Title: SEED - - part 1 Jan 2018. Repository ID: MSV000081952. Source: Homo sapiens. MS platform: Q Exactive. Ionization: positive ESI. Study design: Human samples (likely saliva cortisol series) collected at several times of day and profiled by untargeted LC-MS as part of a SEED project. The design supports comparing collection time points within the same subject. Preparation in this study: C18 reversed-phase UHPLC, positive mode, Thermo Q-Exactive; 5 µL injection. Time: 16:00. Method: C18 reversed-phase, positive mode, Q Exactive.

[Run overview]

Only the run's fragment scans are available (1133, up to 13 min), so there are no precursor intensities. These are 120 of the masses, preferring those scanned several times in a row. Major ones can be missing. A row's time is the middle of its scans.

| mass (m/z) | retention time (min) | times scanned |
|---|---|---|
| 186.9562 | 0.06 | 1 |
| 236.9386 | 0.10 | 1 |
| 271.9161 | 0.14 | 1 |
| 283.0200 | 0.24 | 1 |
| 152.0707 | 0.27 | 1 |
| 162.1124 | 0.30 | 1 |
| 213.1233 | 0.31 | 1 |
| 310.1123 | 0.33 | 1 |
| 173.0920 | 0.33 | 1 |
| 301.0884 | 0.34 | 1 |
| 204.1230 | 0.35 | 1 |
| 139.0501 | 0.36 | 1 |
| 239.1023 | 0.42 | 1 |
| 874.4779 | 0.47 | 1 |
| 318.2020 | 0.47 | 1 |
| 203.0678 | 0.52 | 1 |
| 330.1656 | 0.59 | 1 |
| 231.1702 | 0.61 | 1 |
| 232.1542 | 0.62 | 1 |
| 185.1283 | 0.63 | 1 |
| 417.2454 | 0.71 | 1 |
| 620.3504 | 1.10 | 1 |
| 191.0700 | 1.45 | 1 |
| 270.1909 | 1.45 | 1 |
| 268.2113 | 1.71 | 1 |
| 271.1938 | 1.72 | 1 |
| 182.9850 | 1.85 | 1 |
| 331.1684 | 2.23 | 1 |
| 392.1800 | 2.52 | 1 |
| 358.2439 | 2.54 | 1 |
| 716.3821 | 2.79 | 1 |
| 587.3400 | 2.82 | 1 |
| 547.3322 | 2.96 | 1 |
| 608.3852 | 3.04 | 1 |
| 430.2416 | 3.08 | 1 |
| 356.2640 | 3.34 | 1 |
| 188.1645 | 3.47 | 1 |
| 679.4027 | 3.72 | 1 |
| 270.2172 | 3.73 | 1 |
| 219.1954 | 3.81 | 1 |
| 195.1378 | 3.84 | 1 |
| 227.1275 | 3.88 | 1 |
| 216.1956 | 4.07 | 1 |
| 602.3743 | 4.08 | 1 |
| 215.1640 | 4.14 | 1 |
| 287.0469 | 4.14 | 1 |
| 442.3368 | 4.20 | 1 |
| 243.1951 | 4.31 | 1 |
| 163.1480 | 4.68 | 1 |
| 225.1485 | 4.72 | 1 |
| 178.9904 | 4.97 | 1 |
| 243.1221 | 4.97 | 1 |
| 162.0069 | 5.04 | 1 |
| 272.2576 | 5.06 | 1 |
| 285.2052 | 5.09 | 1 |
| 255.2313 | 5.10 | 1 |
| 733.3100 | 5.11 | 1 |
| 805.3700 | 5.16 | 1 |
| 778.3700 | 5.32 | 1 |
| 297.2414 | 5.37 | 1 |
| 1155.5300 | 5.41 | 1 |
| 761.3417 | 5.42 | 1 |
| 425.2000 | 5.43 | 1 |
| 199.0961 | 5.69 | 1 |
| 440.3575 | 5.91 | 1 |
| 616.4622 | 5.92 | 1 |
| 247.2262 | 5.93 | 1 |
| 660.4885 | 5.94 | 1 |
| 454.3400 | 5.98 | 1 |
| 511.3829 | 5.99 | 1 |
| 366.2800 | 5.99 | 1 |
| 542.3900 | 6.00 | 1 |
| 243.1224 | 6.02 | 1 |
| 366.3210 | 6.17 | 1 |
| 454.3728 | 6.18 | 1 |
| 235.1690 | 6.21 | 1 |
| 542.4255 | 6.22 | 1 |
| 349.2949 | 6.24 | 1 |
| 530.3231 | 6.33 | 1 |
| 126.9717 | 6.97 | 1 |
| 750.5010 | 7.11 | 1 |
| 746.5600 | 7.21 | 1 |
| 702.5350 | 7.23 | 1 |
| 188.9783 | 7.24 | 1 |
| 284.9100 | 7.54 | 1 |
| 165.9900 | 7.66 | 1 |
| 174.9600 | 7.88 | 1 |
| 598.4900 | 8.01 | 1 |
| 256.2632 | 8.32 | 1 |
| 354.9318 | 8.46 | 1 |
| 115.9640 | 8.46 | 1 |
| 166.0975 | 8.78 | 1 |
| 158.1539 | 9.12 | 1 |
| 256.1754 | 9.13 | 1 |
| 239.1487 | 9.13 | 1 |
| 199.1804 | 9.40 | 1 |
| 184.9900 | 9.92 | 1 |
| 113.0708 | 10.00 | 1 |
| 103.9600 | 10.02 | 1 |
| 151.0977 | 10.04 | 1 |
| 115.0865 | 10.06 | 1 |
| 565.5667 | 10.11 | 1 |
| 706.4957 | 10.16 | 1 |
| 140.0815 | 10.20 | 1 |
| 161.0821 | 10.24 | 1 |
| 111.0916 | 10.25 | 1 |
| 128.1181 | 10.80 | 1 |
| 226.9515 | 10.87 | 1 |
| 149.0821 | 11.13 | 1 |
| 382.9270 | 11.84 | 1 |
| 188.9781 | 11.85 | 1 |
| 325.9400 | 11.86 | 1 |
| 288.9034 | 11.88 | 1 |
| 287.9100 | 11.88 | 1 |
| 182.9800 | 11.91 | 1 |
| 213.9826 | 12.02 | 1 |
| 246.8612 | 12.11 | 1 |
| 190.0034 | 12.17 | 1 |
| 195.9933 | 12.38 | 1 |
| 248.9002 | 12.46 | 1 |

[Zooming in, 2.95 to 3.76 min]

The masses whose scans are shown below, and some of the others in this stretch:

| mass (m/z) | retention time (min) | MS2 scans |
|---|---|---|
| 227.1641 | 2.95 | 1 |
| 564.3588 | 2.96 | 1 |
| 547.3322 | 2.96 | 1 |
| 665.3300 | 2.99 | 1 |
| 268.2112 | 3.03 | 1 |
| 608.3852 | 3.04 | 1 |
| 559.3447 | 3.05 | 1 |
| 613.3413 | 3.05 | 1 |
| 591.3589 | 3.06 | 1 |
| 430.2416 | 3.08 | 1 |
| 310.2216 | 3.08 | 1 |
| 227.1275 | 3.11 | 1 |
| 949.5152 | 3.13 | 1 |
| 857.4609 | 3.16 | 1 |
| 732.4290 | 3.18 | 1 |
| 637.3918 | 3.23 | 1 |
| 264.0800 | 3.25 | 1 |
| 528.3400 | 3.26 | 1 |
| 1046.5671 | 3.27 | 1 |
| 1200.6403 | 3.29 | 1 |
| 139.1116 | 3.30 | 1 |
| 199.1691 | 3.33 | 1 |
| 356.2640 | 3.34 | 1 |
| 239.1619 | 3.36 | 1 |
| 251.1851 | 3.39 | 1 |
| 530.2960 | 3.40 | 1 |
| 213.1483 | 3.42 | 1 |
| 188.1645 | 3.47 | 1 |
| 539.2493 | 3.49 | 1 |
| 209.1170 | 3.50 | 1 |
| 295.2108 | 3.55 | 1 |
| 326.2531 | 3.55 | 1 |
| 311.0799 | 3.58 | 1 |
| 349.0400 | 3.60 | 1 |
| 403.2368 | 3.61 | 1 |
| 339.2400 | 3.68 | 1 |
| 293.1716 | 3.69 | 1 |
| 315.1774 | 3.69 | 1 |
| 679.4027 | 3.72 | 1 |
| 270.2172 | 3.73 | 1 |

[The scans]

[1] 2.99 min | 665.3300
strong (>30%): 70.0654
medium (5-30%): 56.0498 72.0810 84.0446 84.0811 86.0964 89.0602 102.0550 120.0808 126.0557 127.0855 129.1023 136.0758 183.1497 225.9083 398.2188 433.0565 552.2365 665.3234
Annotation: Ion C32H46N6NaO8+, likely [M+Na]+ of C32H46N6O8; structure open. A better scan would help confirm this.
Peak formulas, by exact mass:
  56.0498: C3H6N+
  70.0654: C4H8N+
  72.0810: C4H10N+
  84.0446: C4H6NO+
  84.0811: C5H10N+
  86.0964: C5H12N+
  102.0550: C4H8NO2+
  120.0808: C8H10N+
  126.0557: C6H8NO2+
  129.1023: C6H13N2O+
  136.0758: C8H10NO+
  183.1497: C10H19N2O+
  552.2365: C29H34N3O8+
  665.3234: C32H46N6NaO8+ (precursor)
Chance of each structure for C32H46N6O8 [M+Na]+:
  6% CCC(C)C(NC(=O)C1CCCN1C(=O)CNC(=O)C1CCCN1C(=O)C1CCCN1C(=O)C(N)Cc1ccc(O)cc1)C(=O)O (in silico)
  4% CC(C)CC(NC(=O)C1CCCN1C(=O)CNC(=O)C1CCCN1C(=O)C1CCCN1C(=O)C(N)Cc1ccc(O)cc1)C(=O)O (in silico)
  90% not listed

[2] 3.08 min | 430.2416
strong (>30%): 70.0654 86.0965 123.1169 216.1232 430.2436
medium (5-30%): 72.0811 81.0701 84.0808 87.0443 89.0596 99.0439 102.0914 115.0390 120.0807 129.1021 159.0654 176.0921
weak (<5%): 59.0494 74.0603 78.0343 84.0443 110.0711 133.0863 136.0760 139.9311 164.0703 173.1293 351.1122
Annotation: Best ion formula, uncertain: C21H36NO8+.
Peak formulas, by exact mass:
  70.0654: C4H8N+
  72.0811: C4H10N+
  74.0603: C3H8NO+
  81.0701: C6H9+
  84.0443: C4H6NO+
  84.0808: C5H10N+
  86.0965: C5H12N+
  87.0443: C4H7O2+
  89.0596: C4H9O2+
  99.0439: C5H7O2+
  102.0914: C5H12NO+
  115.0390: C5H7O3+
  120.0807: C8H10N+
  123.1169: C9H15+
  159.0654: C7H11O4+
  176.0921: C7H14NO4+
  216.1232: C10H18NO4+
  430.2436: C21H36NO8+ (precursor)
Chance of each structure for C21H35NO8 [M+H]+:
  14% CC1(C)CC(OC(=O)CCCC(=O)O)CC(C)(C)N1CCOC(=O)CCCC(=O)O (in silico)
  86% not listed

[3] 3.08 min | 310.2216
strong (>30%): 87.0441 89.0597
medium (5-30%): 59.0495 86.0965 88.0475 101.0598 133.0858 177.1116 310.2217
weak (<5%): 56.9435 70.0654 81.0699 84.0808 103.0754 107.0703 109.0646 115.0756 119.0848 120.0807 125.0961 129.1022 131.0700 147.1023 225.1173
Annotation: Ion C14H32NO6+, likely [M+NH4]+ of C14H28O6; structure open. Class: Organooxygen compounds.
Peak formulas, by exact mass:
  59.0495: C3H7O+
  87.0441: C4H7O2+
  89.0597: C4H9O2+
  101.0598: C5H9O2+
  133.0858: C6H13O3+
  177.1116: C8H17O4+
  310.2217: C14H32NO6+ (precursor)
Chance of each structure for C14H28O6 [M+NH4]+:
  6% C1COCCCOCCOCCOCCOCCOC1 (in silico)
  6% C1COCCOCCCOCCOCCOCCOC1 (in silico)
  6% 2,3-dimethyl-1,4,7,10,13,16-hexaoxacyclooctadecane, CC1OCCOCCOCCOCCOCCOC1C
  3% CC1COCC(C)OCCOCCOCCOCCO1 (in silico)
  79% not listed

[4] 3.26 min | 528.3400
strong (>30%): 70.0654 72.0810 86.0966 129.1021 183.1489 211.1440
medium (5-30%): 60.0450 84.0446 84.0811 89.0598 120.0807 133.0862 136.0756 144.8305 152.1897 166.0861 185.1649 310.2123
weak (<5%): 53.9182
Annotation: Ion C25H46N5O7+, likely [M+H]+ of C25H45N5O7; structure open. Class: Polypeptides.
Peak formulas, by exact mass:
  60.0450: C2H6NO+
  70.0654: C4H8N+
  72.0810: C4H10N+
  84.0446: C4H6NO+
  84.0811: C5H10N+
  86.0966: C5H12N+
  120.0807: C8H10N+
  129.1021: C6H13N2O+
  136.0756: C8H10NO+
  166.0861: C9H12NO2+
  183.1489: C10H19N2O+
  185.1649: C10H21N2O+
  211.1440: C11H19N2O2+
  310.2123: C16H28N3O3+

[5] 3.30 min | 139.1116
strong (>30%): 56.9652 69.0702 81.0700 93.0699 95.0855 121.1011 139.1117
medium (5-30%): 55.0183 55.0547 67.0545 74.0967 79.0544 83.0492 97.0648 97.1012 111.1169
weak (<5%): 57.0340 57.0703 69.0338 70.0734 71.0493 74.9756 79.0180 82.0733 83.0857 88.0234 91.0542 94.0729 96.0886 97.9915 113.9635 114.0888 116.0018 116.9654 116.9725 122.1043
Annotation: Composition C9H15O+; not identified further.
Peak formulas, by exact mass:
  55.0183: C3H3O+ loss of C6H12
  55.0547: C4H7+ loss of C5H8O
  57.0340: C3H5O+ loss of C6H10
  67.0545: C5H7+ loss of C4H8O
  69.0338: C4H5O+ loss of C5H10
  69.0702: C5H9+ loss of C4H6O
  79.0544: C6H7+ loss of C3H8O
  81.0700: C6H9+ loss of C3H6O
  83.0492: C5H7O+ loss of C4H8
  83.0857: C6H11+ loss of C3H4O
  93.0699: C7H9+ loss of C2H6O
  95.0855: C7H11+ loss of C2H4O
  97.0648: C6H9O+ loss of C3H6
  97.1012: C7H13+ loss of C2H2O
  111.1169: C8H15+ loss of CO
  121.1011: C9H13+ loss of H2O
  139.1117: C9H15O+ (precursor)
Chance of each structure:
  10% Trans,cis-2,6-Nonadienal, CCC=CCCC=CC=O as [M+H]+
  5% 4-Hydroxynonenal, CCCCCC(O)C=CC=O as [M+H-H2O]+
  3% 2-prop-2-enylcyclohexan-1-one, C=CCC1CCCCC1=O as [M+H]+
  82% not listed

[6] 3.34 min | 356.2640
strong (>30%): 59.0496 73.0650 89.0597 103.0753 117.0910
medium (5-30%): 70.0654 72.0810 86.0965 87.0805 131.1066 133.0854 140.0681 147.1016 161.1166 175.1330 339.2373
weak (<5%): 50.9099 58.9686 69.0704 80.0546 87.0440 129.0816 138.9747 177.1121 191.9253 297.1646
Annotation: Ion C16H38NO7+, likely [M+NH4]+ of C16H34O7; structure open. Class: Organooxygen compounds.
Peak formulas, by exact mass:
  59.0496: C3H7O+
  73.0650: C4H9O+
  87.0805: C5H11O+
  89.0597: C4H9O2+
  103.0753: C5H11O2+
  117.0910: C6H13O2+
  131.1066: C7H15O2+
  133.0854: C6H13O3+
  147.1016: C7H15O3+
  161.1166: C8H17O3+
  175.1330: C9H19O3+
  177.1121: C8H17O4+
  339.2373: C16H35O7+ loss of NH3

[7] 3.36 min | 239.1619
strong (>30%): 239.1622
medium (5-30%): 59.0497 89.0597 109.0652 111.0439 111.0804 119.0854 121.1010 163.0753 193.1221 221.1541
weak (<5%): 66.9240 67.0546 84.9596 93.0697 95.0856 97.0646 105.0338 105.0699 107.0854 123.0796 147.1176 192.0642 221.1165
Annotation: Fragments with one fitting formula: 89.0597 C4H9O2+, 59.0497 C3H7O+. Possible markers: 89.0597 (polyethylene glycol unit). No formula scored well. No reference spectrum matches.

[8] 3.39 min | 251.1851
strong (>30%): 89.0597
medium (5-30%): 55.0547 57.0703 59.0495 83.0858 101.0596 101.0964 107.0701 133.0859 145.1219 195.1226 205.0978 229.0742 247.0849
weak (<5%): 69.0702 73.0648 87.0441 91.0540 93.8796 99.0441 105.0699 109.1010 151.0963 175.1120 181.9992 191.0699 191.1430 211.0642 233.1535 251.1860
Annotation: Tentative: Tetraethyleneglycol monobutyl ether (C12H26O5, [M+H]+), CCCCOCCOCCOCCOCCO, or a close isomer.
Peak formulas, by exact mass:
  55.0547: C4H7+
  57.0703: C4H9+
  59.0495: C3H7O+
  73.0648: C4H9O+
  83.0858: C6H11+
  87.0441: C4H7O2+
  89.0597: C4H9O2+
  101.0964: C6H13O+
  107.0701: C4H11O3+
  133.0859: C6H13O3+
  145.1219: C8H17O2+
  151.0963: C6H15O4+
  195.1226: C8H19O5+ loss of C4H8
  251.1860: C12H27O5+ (precursor)

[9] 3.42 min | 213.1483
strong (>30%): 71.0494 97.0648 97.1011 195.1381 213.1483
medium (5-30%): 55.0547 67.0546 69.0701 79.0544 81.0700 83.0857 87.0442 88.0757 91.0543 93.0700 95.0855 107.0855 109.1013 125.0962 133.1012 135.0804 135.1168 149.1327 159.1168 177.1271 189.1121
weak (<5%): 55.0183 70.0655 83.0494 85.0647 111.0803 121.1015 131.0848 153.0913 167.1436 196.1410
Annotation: Composition C12H21O3+; not identified further.
Peak formulas, by exact mass:
  55.0183: C3H3O+
  55.0547: C4H7+
  67.0546: C5H7+
  69.0701: C5H9+
  71.0494: C4H7O+
  79.0544: C6H7+
  81.0700: C6H9+
  83.0857: C6H11+
  85.0647: C5H9O+
  87.0442: C4H7O2+
  91.0543: C7H7+
  93.0700: C7H9+
  95.0855: C7H11+
  97.0648: C6H9O+
  97.1011: C7H13+
  107.0855: C8H11+
  109.1013: C8H13+
  121.1015: C9H13+ loss of C3H8O3
  125.0962: C8H13O+ loss of C4H8O2
  133.1012: C10H13+
  135.0804: C9H11O+
  135.1168: C10H15+ loss of C2H6O3
  149.1327: C11H17+ loss of CH2O2 + H2O
  159.1168: C12H15+ loss of 3 H2O
  177.1271: C12H17O+ loss of 2 H2O
  195.1381: C12H19O2+ loss of H2O
  213.1483: C12H21O3+ (precursor)

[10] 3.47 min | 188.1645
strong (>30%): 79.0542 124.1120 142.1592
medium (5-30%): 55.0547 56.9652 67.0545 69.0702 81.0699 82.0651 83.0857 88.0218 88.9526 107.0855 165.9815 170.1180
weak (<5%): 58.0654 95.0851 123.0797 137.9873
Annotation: Ion C10H22NO2+, likely [M+H]+ of C10H21NO2; structure open. Class: Carboxylic acids and derivatives.
Peak formulas, by exact mass:
  55.0547: C4H7+
  58.0654: C3H8N+
  67.0545: C5H7+
  69.0702: C5H9+
  79.0542: C6H7+
  81.0699: C6H9+
  82.0651: C5H8N+
  83.0857: C6H11+
  95.0851: C7H11+
  107.0855: C8H11+
  124.1120: C8H14N+
  142.1592: C9H20N+ loss of CH2O2
Chance of each structure for C10H21NO2 [M+H]+:
  39% 2-Aminodecanoic acid, CCCCCCCCC(N)C(=O)O
  61% not listed

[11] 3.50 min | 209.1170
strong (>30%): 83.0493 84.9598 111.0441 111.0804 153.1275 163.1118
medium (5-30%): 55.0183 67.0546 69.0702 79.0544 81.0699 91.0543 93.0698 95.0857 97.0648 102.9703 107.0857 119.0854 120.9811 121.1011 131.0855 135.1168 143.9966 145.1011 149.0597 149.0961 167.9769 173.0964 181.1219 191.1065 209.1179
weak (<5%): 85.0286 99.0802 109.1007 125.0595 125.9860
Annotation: Composition C12H17O3+; not identified further.
Peak formulas, by exact mass:
  55.0183: C3H3O+
  67.0546: C5H7+
  69.0702: C5H9+
  79.0544: C6H7+
  81.0699: C6H9+
  83.0493: C5H7O+
  91.0543: C7H7+
  93.0698: C7H9+
  95.0857: C7H11+
  97.0648: C6H9O+
  107.0857: C8H11+
  109.1007: C8H13+
  111.0441: C6H7O2+ loss of C6H10O
  111.0804: C7H11O+ loss of C5H6O2
  119.0854: C9H11+ loss of C3H6O3
  121.1011: C9H13+ loss of C3H4O3
  131.0855: C10H11+ loss of C2H6O3
  135.1168: C10H15+ loss of C2H2O3
  145.1011: C11H13+ loss of CH2O2 + H2O
  149.0597: C9H9O2+ loss of C3H8O
  149.0961: C10H13O+ loss of C2H4O2
  153.1275: C10H17O+ loss of C2O2
  163.1118: C11H15O+ loss of CH2O2
  173.0964: C12H13O+ loss of 2 H2O
  181.1219: C11H17O2+ loss of CO
  191.1065: C12H15O2+ loss of H2O
  209.1179: C12H17O3+ (precursor)

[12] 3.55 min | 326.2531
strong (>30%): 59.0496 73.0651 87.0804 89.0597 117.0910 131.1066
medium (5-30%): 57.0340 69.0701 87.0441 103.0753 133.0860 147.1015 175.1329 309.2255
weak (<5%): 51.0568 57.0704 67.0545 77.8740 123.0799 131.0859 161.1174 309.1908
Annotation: Ion C15H36NO6+, likely [M+NH4]+ of C15H32O6; structure open. Class: Organooxygen compounds.
Peak formulas, by exact mass:
  57.0340: C3H5O+
  59.0496: C3H7O+
  69.0701: C5H9+
  73.0651: C4H9O+
  87.0441: C4H7O2+
  87.0804: C5H11O+
  89.0597: C4H9O2+
  103.0753: C5H11O2+
  117.0910: C6H13O2+
  131.0859: C10H11+
  131.1066: C7H15O2+
  133.0860: C6H13O3+
  147.1015: C7H15O3+
  175.1329: C9H19O3+
Chance of each structure for C15H32O6 [M+NH4]+:
  44% CCCOCCOCCOCCOCCOCCOCC
  56% not listed

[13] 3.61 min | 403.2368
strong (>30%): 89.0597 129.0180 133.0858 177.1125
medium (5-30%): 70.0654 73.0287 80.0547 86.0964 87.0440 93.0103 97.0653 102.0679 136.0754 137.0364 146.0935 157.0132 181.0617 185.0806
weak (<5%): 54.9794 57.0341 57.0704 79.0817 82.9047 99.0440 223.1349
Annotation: Fragments with one fitting formula: 133.0858 C6H13O3+, 97.0653 C6H9O+, 89.0597 C4H9O2+, 87.0440 C4H7O2+, 86.0964 C5H12N+, 73.0287 C3H5O2+, 70.0654 C4H8N+. Possible markers: 133.0858 (polyethylene glycol unit), 89.0597 (polyethylene glycol unit). No formula scored well. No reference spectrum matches.

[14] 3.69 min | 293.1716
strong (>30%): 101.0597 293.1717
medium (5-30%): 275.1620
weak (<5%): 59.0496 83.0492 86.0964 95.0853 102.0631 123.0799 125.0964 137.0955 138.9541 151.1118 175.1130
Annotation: Best ion formula, uncertain: C15H26NaO4+.
Peak formulas, by exact mass:
  95.0853: C7H11+
  101.0597: C5H9O2+
  151.1118: C10H15O+
  275.1620: C15H24NaO3+ loss of H2O
  293.1717: C15H26NaO4+ (precursor)

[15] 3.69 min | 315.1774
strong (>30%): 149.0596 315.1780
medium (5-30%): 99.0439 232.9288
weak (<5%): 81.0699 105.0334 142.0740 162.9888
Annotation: Composition C14H28NaO6+; not identified further. Another ion of the same compound would help confirm this.
Peak formulas, by exact mass:
  81.0699: C6H9+
  99.0439: C5H7O2+
  105.0334: C7H5O+
  149.0596: C9H9O2+
  315.1780: C14H28NaO6+ (precursor)

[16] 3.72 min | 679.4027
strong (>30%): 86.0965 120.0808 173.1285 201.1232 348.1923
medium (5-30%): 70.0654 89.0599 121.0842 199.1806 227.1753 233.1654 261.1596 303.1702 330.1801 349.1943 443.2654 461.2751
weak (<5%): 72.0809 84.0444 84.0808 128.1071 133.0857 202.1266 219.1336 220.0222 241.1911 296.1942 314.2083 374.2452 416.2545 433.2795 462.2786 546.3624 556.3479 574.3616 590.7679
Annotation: Ion C33H55N6O9+, likely [M+H]+ of C33H54N6O9; structure open. Class: Polypeptides.
Peak formulas, by exact mass:
  70.0654: C4H8N+
  86.0965: C5H12N+
  120.0808: C8H10N+
  173.1285: C8H17N2O2+
  199.1806: C11H23N2O+
  201.1232: C9H17N2O3+
  219.1336: C9H19N2O4+
  227.1753: C12H23N2O2+
  233.1654: C14H21N2O+
  261.1596: C15H21N2O2+
  303.1702: C17H23N2O3+
  348.1923: C18H26N3O4+

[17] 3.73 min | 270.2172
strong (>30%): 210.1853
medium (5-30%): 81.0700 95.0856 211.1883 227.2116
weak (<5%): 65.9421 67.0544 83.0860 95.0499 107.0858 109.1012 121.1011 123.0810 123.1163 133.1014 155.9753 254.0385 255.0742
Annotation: Ion C14H28N3O2+, likely [M+H]+ of C14H27N3O2; structure open.
Peak formulas, by exact mass:
  81.0700: C6H9+
  95.0856: C7H11+
  210.1853: C13H24NO+ loss of CH4N2O
  227.2116: C13H27N2O+ loss of HNCO

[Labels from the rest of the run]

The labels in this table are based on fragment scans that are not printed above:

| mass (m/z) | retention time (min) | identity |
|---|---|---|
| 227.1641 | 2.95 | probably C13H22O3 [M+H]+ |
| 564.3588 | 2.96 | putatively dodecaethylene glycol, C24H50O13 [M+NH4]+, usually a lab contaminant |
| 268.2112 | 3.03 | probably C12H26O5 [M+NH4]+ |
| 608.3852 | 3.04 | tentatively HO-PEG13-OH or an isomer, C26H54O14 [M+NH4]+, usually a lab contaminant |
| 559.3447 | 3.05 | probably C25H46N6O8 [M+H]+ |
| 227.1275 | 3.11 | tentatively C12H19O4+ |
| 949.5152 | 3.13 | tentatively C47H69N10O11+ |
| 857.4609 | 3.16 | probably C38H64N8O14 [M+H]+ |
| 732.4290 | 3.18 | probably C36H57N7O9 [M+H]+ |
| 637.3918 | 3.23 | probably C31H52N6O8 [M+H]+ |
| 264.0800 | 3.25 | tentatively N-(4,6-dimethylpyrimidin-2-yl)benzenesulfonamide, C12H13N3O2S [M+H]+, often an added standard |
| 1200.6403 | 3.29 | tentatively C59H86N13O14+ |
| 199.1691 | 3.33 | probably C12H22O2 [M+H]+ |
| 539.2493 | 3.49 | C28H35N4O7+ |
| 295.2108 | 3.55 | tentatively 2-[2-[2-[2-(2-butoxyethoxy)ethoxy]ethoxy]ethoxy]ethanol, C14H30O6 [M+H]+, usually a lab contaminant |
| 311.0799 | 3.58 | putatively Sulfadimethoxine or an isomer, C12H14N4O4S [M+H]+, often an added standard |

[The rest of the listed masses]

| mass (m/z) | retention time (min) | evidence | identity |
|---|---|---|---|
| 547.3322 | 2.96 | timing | probably [M+H]+ of the molecule that gives 564.3588 (putatively dodecaethylene glycol), usually a lab contaminant |
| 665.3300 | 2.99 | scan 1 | probably C32H46N6O8 [M+Na]+ |
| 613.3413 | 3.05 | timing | probably [M+Na]+ of the molecule that gives 608.3852 (tentatively HO-PEG13-OH or an isomer), usually a lab contaminant |
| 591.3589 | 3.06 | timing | probably [M+H]+ of the molecule that gives 608.3852 (tentatively HO-PEG13-OH or an isomer), usually a lab contaminant |
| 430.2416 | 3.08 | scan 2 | tentatively C21H36NO8+ |
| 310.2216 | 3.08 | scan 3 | probably C14H28O6 [M+NH4]+ |
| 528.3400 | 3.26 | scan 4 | probably C25H45N5O7 [M+H]+ |
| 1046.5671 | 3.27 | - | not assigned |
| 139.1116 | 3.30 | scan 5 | C9H15O+ |
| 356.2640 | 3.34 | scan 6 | probably C16H34O7 [M+NH4]+ |
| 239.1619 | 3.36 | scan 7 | not assigned |
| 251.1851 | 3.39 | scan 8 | tentatively Tetraethyleneglycol monobutyl ether or an isomer, C12H26O5 [M+H]+, usually a lab contaminant |
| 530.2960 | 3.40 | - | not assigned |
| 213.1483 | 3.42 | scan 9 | C12H21O3+ |
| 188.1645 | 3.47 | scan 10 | probably C10H21NO2 [M+H]+ |
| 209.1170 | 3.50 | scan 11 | C12H17O3+ |
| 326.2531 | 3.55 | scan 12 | probably C15H32O6 [M+NH4]+ |
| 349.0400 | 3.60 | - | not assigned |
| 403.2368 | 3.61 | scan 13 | not assigned |
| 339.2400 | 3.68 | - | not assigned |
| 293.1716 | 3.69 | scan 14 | tentatively C15H26NaO4+ |
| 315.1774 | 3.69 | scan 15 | probably C14H28NaO6+ |
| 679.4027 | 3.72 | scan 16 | probably C33H54N6O9 [M+H]+ |
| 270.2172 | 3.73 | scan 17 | probably C14H27N3O2 [M+H]+ |

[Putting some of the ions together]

- At 2.96 min, 2 masses probably come from one molecule, putatively dodecaethylene glycol (C24H50O13), usually a lab contaminant: 564.3588 [M+NH4]+ and 547.3322 [M+H]+.
- At 3.04 min, 3 masses probably come from one molecule, tentatively HO-PEG13-OH or an isomer (C26H54O14), usually a lab contaminant: 608.3852 [M+NH4]+, 591.3589 [M+H]+ and 613.3413 [M+Na]+.